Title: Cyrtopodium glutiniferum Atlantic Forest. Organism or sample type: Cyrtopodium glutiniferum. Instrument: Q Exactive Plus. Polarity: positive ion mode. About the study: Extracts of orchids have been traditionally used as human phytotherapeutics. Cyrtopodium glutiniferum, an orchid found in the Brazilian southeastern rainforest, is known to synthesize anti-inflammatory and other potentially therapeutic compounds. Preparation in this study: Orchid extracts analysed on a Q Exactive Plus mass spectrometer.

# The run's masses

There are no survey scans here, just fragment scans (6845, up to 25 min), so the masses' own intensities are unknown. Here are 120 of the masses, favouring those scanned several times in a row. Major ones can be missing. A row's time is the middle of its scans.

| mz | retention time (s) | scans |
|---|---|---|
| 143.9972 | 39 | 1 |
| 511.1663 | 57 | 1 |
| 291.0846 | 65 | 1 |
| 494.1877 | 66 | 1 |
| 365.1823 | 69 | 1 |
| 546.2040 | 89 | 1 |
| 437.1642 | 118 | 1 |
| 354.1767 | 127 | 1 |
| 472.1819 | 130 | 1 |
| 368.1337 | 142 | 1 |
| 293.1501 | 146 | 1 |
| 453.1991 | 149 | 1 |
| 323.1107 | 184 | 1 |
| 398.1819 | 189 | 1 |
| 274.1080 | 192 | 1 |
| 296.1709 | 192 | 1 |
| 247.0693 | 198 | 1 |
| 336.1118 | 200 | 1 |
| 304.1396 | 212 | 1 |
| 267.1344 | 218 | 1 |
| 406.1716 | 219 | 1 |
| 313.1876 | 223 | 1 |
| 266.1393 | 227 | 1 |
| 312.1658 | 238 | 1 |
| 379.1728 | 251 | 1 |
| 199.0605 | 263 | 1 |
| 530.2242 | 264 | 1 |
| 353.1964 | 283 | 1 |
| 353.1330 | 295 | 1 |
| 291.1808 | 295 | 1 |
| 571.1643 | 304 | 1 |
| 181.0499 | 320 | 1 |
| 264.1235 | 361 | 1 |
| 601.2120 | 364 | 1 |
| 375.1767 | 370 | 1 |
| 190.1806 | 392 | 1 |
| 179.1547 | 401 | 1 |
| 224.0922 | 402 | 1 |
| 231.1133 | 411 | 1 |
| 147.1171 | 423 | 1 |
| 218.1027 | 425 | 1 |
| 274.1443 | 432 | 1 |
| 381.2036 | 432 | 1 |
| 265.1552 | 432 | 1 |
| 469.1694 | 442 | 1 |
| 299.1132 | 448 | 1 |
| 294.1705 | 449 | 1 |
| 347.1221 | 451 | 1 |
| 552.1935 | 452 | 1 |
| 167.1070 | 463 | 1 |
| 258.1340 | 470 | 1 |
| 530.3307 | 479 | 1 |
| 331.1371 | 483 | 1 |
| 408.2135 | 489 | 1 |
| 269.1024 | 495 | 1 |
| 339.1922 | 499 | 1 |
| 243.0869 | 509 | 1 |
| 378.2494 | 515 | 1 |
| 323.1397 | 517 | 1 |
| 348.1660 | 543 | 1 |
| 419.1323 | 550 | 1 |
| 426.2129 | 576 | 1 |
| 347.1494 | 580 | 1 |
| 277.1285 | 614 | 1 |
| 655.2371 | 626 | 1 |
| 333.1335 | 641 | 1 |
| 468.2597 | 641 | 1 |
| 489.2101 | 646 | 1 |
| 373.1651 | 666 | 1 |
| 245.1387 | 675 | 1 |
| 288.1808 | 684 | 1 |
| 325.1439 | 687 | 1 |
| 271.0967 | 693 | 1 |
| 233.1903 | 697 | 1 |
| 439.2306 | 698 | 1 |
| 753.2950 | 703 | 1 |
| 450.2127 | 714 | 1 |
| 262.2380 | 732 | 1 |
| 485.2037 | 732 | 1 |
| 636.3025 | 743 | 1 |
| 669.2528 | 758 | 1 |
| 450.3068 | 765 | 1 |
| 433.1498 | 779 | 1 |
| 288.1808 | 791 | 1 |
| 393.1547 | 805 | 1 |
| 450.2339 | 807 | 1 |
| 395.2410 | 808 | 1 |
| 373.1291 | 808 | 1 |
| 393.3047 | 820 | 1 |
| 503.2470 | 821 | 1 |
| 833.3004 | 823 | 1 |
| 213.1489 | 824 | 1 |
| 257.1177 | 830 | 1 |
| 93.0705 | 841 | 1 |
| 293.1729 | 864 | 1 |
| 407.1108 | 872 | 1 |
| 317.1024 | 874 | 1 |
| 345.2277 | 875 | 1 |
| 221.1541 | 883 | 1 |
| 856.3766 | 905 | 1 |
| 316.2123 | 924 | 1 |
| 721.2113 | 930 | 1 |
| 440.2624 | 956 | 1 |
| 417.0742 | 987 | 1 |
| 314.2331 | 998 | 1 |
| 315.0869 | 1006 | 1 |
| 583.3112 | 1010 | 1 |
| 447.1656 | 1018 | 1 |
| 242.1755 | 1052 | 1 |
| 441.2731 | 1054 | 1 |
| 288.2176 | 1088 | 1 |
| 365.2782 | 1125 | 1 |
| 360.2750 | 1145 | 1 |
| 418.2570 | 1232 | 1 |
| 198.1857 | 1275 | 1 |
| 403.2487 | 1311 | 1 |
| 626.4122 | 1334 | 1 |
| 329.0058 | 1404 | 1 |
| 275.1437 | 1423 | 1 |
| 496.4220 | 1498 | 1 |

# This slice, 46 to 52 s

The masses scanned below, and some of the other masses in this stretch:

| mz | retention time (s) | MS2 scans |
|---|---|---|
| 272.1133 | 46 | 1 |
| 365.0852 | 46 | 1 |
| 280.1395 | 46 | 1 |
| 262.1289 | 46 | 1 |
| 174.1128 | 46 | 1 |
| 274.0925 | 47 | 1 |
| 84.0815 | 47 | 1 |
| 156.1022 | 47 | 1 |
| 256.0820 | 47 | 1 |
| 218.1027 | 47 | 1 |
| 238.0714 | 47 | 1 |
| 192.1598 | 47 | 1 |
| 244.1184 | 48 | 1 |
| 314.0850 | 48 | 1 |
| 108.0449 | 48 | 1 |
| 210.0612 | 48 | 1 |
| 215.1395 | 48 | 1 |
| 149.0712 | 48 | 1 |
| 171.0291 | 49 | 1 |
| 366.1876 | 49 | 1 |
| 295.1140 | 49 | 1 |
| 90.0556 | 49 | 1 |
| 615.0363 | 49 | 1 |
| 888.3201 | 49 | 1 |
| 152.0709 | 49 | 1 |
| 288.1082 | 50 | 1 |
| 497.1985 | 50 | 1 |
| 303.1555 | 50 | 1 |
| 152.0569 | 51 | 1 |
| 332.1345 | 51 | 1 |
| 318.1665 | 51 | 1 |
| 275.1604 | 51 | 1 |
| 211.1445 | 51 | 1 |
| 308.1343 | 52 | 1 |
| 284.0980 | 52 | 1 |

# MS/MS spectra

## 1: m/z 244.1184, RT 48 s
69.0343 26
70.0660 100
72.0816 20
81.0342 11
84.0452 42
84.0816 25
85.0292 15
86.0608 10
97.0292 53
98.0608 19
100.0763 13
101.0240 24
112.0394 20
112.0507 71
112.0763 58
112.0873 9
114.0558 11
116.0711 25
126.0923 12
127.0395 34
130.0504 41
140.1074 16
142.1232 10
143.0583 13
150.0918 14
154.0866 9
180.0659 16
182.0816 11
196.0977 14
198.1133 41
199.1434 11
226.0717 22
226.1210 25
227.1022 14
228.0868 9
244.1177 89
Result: Precursor loses CH2O2 to 198.1133, C5H8O4 to 112.0763, C6H10O4 to 98.0608. Fragments with one fitting formula: 154.0866 C8H12NO2+, 150.0918 C9H12NO+, 142.1232 C8H16NO+, 140.1074 C8H14NO+, 130.0504 C5H8NO3+, 127.0395 C6H7O3+, 126.0923 C7H12NO+, 116.0711 C5H10NO2+, 114.0558 C5H8NO2+, 112.0873 C5H10N3+, 112.0763 C6H10NO+, 112.0507 C4H6N3O+, 112.0394 C5H6NO2+, 101.0240 C4H5O3+, 100.0763 C5H10NO+, 98.0608 C5H8NO+, 97.0292 C5H5O2+, 86.0608 C4H8NO+, 85.0292 C4H5O2+, 84.0816 C5H10N+, 84.0452 C4H6NO+, 81.0342 C5H5O+, 72.0816 C4H10N+, 70.0660 C4H8N+, 69.0343 C4H5O+. Possible markers: 84.0816 (lysine or pipecolate immonium), 84.0452 (glutamate or glutamine fragment), 70.0660 (proline immonium).

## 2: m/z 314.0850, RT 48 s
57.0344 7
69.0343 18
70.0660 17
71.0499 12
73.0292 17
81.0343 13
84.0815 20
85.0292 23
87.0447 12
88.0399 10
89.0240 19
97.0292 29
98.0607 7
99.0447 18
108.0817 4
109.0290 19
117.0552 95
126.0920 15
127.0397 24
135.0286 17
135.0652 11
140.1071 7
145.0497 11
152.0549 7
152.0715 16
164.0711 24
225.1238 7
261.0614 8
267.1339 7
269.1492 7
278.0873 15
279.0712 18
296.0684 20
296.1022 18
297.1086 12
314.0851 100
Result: Tentative composition C11H17NNaO8+. This ion alone may not settle the call.
Fragment ions:
  57.0344 C3H5O+
  69.0343 C4H5O+
  70.0660 C4H8N+
  71.0499 C4H7O+
  73.0292 C3H5O2+
  81.0343 C5H5O+
  84.0815 C5H10N+
  85.0292 C4H5O2+
  87.0447 C4H7O2+
  88.0399 C3H6NO2+
  89.0240 C3H5O3+
  97.0292 C5H5O2+
  98.0607 C5H8NO+
  99.0447 C5H7O2+
  108.0817 C7H10N+
  109.0290 C6H5O2+
  117.0552 C5H9O3+
  126.0920 C7H12NO+
  127.0397 C6H7O3+
  135.0286 C4H7O5+
  135.0652 C5H11O4+
  140.1071 C8H14NO+
  145.0497 C6H9O4+
  152.0715 C8H10NO2+
  164.0711 C9H10NO2+
  261.0614 C10H13O8+ loss of CH4NNa
  314.0851 C11H17NNaO8+ precursor

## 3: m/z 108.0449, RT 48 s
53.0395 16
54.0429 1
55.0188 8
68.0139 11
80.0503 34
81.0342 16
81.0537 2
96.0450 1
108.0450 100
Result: Ion formula C6H6NO+; adduct and structure open.
Structure candidates, most likely first:
  3-amino-4-hydroxycyclohexa-2,5-dien-1-one, NC1=CC(=O)C=CC1O as [M+H-H2O]+ 6%
  Pyridine-3-carbaldehyde, O=Cc1cccnc1 as [M+H]+ 5%
  other 89%
Fragment ions:
  53.0395 C4H5+ loss of C2HNO
  55.0188 C3H3O+ loss of C3H3N
  68.0139 C3H2NO+ loss of C3H4
  80.0503 C5H6N+ loss of CO
  81.0342 C5H5O+ loss of HCN
  108.0450 C6H6NO+ precursor

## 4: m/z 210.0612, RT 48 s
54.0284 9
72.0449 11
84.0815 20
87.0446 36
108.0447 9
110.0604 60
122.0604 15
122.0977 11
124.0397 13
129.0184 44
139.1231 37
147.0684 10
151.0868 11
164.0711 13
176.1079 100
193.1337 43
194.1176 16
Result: Ion formula C6H12NO7+; adduct and structure open. This scan alone may not settle the call. Much of the strong signal is not assigned to this ion.

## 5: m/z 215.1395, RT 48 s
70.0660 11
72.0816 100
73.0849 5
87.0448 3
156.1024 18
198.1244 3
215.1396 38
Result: Ion formula C10H19N2O3+; adduct and structure open. Class: Carboxylic acids and derivatives.
Fragment ions:
  70.0660 C4H8N+
  72.0816 C4H10N+
  156.1024 C8H14NO2+ loss of C2H5NO
  215.1396 C10H19N2O3+ precursor

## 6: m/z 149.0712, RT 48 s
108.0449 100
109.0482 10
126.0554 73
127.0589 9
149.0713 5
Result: Ion formula C8H9N2O+; adduct and structure open.
Fragment ions:
  108.0449 C6H6NO+ loss of C2H3N
  149.0713 C8H9N2O+ precursor

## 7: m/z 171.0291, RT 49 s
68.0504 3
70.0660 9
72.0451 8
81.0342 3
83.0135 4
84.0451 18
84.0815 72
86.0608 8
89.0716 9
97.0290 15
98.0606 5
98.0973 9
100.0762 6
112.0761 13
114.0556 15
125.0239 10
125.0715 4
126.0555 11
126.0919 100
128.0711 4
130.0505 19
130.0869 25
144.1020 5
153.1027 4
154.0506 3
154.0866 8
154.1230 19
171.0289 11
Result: Precursor loses CH2O2 to 125.0239, C2H2O3 to 97.0290. Fragments with one fitting formula: 125.0239 C6H5O3+, 97.0290 C5H5O2+.

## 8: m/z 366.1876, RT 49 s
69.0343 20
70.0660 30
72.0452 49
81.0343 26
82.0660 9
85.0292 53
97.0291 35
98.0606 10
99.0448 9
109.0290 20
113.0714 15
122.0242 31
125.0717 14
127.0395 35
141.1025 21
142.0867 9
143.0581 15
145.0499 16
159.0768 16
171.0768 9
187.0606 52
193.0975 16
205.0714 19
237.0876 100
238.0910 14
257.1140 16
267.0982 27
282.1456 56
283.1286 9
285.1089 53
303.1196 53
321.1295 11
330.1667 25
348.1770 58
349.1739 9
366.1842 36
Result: Tentative composition C14H28N3O8+.
Fragment ions:
  69.0343 C4H5O+
  70.0660 C4H8N+
  72.0452 C3H6NO+
  81.0343 C5H5O+
  82.0660 C5H8N+
  85.0292 C4H5O2+
  97.0291 C5H5O2+
  98.0606 C5H8NO+
  99.0448 C5H7O2+
  109.0290 C6H5O2+
  113.0714 C5H9N2O+
  122.0242 C6H4NO2+
  125.0717 C6H9N2O+
  127.0395 C6H7O3+
  141.1025 C7H13N2O+
  142.0867 C7H12NO2+
  145.0499 C6H9O4+
  159.0768 C6H11N2O3+
  171.0768 C7H11N2O3+
  187.0606 C8H11O5+
  193.0975 C10H13N2O2+
  205.0714 C8H13O6+
  237.0876 C11H13N2O4+
  257.1140 C11H17N2O5+
  267.0982 C12H15N2O5+
  282.1456 C13H20N3O4+
  285.1089 C12H17N2O6+
  303.1196 C12H19N2O7+
  330.1667 C14H24N3O6+ loss of 2 H2O

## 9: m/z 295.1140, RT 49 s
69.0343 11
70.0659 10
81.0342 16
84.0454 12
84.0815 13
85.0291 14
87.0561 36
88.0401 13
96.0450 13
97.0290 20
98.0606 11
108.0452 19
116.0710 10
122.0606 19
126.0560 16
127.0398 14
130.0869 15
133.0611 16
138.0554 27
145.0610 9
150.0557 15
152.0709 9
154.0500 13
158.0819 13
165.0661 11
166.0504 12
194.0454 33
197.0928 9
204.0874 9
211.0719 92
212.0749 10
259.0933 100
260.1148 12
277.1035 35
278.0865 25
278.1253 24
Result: Ion C10H19N2O8+, likely [M+H]+ of C10H18N2O8; structure open.
Structure candidates for C10H18N2O8 [M+H]+, most likely first:
  Fructose-asparagine, NC(=O)CC(NCC(=O)C(O)C(O)C(O)CO)C(=O)O 11%
  NC(=O)CC(N)C(=O)OC(C=O)C(O)C(O)C(O)CO 8%
  other 81%
Fragment ions:
  69.0343 C4H5O+
  70.0659 C4H8N+
  81.0342 C5H5O+
  84.0454 C4H6NO+
  84.0815 C5H10N+
  85.0291 C4H5O2+
  87.0561 C3H7N2O+
  88.0401 C3H6NO2+
  96.0450 C5H6NO+
  97.0290 C5H5O2+
  98.0606 C5H8NO+
  108.0452 C6H6NO+
  116.0710 C5H10NO2+
  122.0606 C7H8NO+
  126.0560 C6H8NO2+
  127.0398 C6H7O3+
  130.0869 C6H12NO2+
  133.0611 C4H9N2O3+
  138.0554 C7H8NO2+
  145.0610 C5H9N2O3+
  150.0557 C8H8NO2+
  152.0709 C8H10NO2+
  154.0500 C7H8NO3+
  158.0819 C7H12NO3+
  165.0661 C8H9N2O2+
  166.0504 C8H8NO3+
  194.0454 C9H8NO4+
  197.0928 C9H13N2O3+
  204.0874 C8H14NO5+ loss of C2H5NO3
  211.0719 C9H11N2O4+
  259.0933 C10H15N2O6+ loss of 2 H2O
  277.1035 C10H17N2O7+ loss of H2O

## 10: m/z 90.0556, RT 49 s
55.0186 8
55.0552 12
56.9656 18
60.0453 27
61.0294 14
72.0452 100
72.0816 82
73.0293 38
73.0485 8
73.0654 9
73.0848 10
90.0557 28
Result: Precursor loses NH3 to 73.0293, H2O to 72.0452, CH2O to 60.0453. Fragments with one fitting formula: 73.0293 C3H5O2+, 72.0452 C3H6NO+.

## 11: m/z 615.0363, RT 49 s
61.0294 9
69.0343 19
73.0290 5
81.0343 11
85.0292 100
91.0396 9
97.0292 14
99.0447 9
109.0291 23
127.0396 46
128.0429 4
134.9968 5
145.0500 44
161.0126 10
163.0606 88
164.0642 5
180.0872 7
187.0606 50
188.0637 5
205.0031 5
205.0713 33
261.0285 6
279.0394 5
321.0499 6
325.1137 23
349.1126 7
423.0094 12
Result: Fragments with one fitting formula: 127.0396 C6H7O3+, 109.0291 C6H5O2+, 99.0447 C5H7O2+, 97.0292 C5H5O2+, 91.0396 C3H7O3+, 85.0292 C4H5O2+, 81.0343 C5H5O+, 73.0290 C3H5O2+, 69.0343 C4H5O+.

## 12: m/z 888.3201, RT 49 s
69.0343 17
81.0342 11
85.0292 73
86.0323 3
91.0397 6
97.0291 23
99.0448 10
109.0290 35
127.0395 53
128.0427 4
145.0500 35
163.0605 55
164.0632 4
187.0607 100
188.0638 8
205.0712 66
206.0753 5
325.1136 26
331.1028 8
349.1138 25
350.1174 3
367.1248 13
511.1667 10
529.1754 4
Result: Ion C32H58NO27+, likely [M+NH4]+ of C32H54O27; structure open.
Fragment ions:
  69.0343 C4H5O+
  81.0342 C5H5O+
  85.0292 C4H5O2+
  91.0397 C3H7O3+
  97.0291 C5H5O2+
  99.0448 C5H7O2+
  109.0290 C6H5O2+
  127.0395 C6H7O3+
  145.0500 C6H9O4+
  163.0605 C6H11O5+
  187.0607 C8H11O5+
  205.0712 C8H13O6+
  349.1138 C14H21O10+
  367.1248 C14H23O11+

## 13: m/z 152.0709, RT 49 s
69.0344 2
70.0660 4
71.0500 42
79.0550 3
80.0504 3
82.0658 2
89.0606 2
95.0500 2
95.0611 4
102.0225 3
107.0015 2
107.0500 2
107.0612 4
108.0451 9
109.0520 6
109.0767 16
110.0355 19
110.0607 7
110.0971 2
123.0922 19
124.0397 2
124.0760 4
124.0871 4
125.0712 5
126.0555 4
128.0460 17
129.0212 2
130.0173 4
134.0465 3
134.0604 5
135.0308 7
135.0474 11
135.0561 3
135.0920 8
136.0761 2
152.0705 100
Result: Ion formula C8H10NO2+; adduct and structure open.

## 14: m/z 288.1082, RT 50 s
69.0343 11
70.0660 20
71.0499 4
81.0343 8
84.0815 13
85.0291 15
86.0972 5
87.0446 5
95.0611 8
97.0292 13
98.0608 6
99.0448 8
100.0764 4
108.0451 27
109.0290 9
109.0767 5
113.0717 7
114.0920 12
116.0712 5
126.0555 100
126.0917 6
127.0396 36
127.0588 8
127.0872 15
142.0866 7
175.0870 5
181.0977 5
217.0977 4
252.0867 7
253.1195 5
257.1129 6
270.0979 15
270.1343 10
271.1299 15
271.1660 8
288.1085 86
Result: Ion C12H18NO7+, likely [M+H]+ of C12H17NO7; structure open.
Fragment ions:
  69.0343 C4H5O+
  70.0660 C4H8N+
  71.0499 C4H7O+
  81.0343 C5H5O+
  84.0815 C5H10N+
  85.0291 C4H5O2+
  86.0972 C5H12N+
  87.0446 C4H7O2+
  97.0292 C5H5O2+
  98.0608 C5H8NO+
  99.0448 C5H7O2+
  100.0764 C5H10NO+
  108.0451 C6H6NO+
  109.0290 C6H5O2+
  114.0920 C6H12NO+
  116.0712 C5H10NO2+
  126.0555 C6H8NO2+
  126.0917 C7H12NO+
  127.0396 C6H7O3+
  142.0866 C7H12NO2+
  270.0979 C12H16NO6+ loss of H2O
  288.1085 C12H18NO7+ precursor

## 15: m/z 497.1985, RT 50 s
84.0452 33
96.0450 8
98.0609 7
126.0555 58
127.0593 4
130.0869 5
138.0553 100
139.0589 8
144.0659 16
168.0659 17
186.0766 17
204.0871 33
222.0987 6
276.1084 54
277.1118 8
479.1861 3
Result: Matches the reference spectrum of (NAG)(NAM)-None. Formula C19H32N2O13, ion [M+H]+, structure C1(OC(C)C(=O)O)C(NC(C)=O)C(O)OC(CO)C1OC1OC(CO)C(O)C(O)C1NC(C)=O.
Fragment ions:
  84.0452 C4H6NO+
  98.0609 C5H8NO+
  126.0555 C6H8NO2+
  138.0553 C7H8NO2+
  144.0659 C6H10NO3+
  168.0659 C8H10NO3+
  186.0766 C8H12NO4+
  204.0871 C8H14NO5+ HexNAc oxonium
  276.1084 C11H18NO7+ (*C1C(CO)OC(O)C(NC(C)=O)C1OC(C)C(=O)O)

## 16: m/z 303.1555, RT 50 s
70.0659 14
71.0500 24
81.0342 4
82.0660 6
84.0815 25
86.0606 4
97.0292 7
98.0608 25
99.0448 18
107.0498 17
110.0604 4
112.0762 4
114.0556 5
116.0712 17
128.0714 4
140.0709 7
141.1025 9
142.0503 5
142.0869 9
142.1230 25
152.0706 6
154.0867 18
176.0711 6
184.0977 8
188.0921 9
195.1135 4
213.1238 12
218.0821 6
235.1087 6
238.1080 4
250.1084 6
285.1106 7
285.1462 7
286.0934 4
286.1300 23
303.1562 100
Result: Ion C13H23N2O6+, likely [M+H]+ of C13H22N2O6; structure open.
Fragment ions:
  70.0659 C4H8N+
  71.0500 C4H7O+
  81.0342 C5H5O+
  82.0660 C5H8N+
  84.0815 C5H10N+
  86.0606 C4H8NO+
  97.0292 C5H5O2+
  98.0608 C5H8NO+
  99.0448 C5H7O2+
  107.0498 C7H7O+
  110.0604 C6H8NO+
  112.0762 C6H10NO+
  114.0556 C5H8NO2+
  116.0712 C5H10NO2+
  128.0714 C6H10NO2+
  140.0709 C7H10NO2+
  141.1025 C7H13N2O+
  142.0503 C6H8NO3+
  142.0869 C7H12NO2+
  142.1230 C8H16NO+
  152.0706 C8H10NO2+
  154.0867 C8H12NO2+
  176.0711 C10H10NO2+
  184.0977 C9H14NO3+
  188.0921 C8H14NO4+
  195.1135 C10H15N2O2+
  213.1238 C10H17N2O3+ loss of C3H6O3
  218.0821 C12H12NO3+
  235.1087 C12H15N2O3+
  238.1080 C12H16NO4+
  250.1084 C13H16NO4+ loss of 2 H2O + NH3
  285.1462 C13H21N2O5+ loss of H2O
  286.1300 C13H20NO6+ loss of NH3
  303.1562 C13H23N2O6+ precursor

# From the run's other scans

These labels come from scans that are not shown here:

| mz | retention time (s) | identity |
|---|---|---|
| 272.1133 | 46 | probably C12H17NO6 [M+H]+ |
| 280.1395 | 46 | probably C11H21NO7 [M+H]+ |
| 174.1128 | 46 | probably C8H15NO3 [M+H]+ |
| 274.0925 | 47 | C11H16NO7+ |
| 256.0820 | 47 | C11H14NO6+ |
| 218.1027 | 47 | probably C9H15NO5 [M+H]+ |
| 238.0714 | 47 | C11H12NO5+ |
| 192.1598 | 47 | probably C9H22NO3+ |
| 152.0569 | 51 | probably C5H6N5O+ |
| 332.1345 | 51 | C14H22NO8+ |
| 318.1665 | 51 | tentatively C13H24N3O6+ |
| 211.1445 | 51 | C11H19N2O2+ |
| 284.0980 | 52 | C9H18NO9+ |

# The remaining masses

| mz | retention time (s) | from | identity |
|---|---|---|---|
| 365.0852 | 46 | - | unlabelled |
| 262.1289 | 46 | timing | probably [M+H-H2O]+ of the molecule that gives 280.1395 (C11H21NO7) |
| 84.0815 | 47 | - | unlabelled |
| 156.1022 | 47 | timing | probably [M+H-H2O]+ of the molecule that gives 174.1128 (C8H15NO3) |
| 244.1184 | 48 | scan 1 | unlabelled |
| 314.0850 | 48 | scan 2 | tentatively C11H17NNaO8+ |
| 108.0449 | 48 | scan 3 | C6H6NO+ |
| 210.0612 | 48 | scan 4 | probably C6H12NO7+ (the spectrum may be mixed) |
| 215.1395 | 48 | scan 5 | C10H19N2O3+ |
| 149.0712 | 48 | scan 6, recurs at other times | C8H9N2O+ (perhaps background, or a peak's tail) |
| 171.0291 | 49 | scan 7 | unlabelled |
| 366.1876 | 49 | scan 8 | tentatively C14H28N3O8+ |
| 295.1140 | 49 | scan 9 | probably C10H18N2O8 [M+H]+ |
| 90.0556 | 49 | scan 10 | unlabelled |
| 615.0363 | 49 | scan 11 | unlabelled |
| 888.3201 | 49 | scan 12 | probably C32H54O27 [M+NH4]+ |
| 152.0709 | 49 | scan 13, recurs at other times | probably C8H10NO2+ (perhaps background, or a peak's tail) |
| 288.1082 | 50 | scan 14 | probably C12H17NO7 [M+H]+ |
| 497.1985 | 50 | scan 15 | putatively (NAG)(NAM)-None, C19H32N2O13 [M+H]+ |
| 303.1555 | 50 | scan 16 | probably C13H22N2O6 [M+H]+ |
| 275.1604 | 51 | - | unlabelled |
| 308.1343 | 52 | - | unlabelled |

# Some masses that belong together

- At 46 s, 2 masses probably come from one molecule, C11H21NO7: 280.1395 [M+H]+ and 262.1289 [M+H-H2O]+.
- At 46 s, 2 masses probably come from one molecule, C8H15NO3: 174.1128 [M+H]+ and 156.1022 [M+H-H2O]+.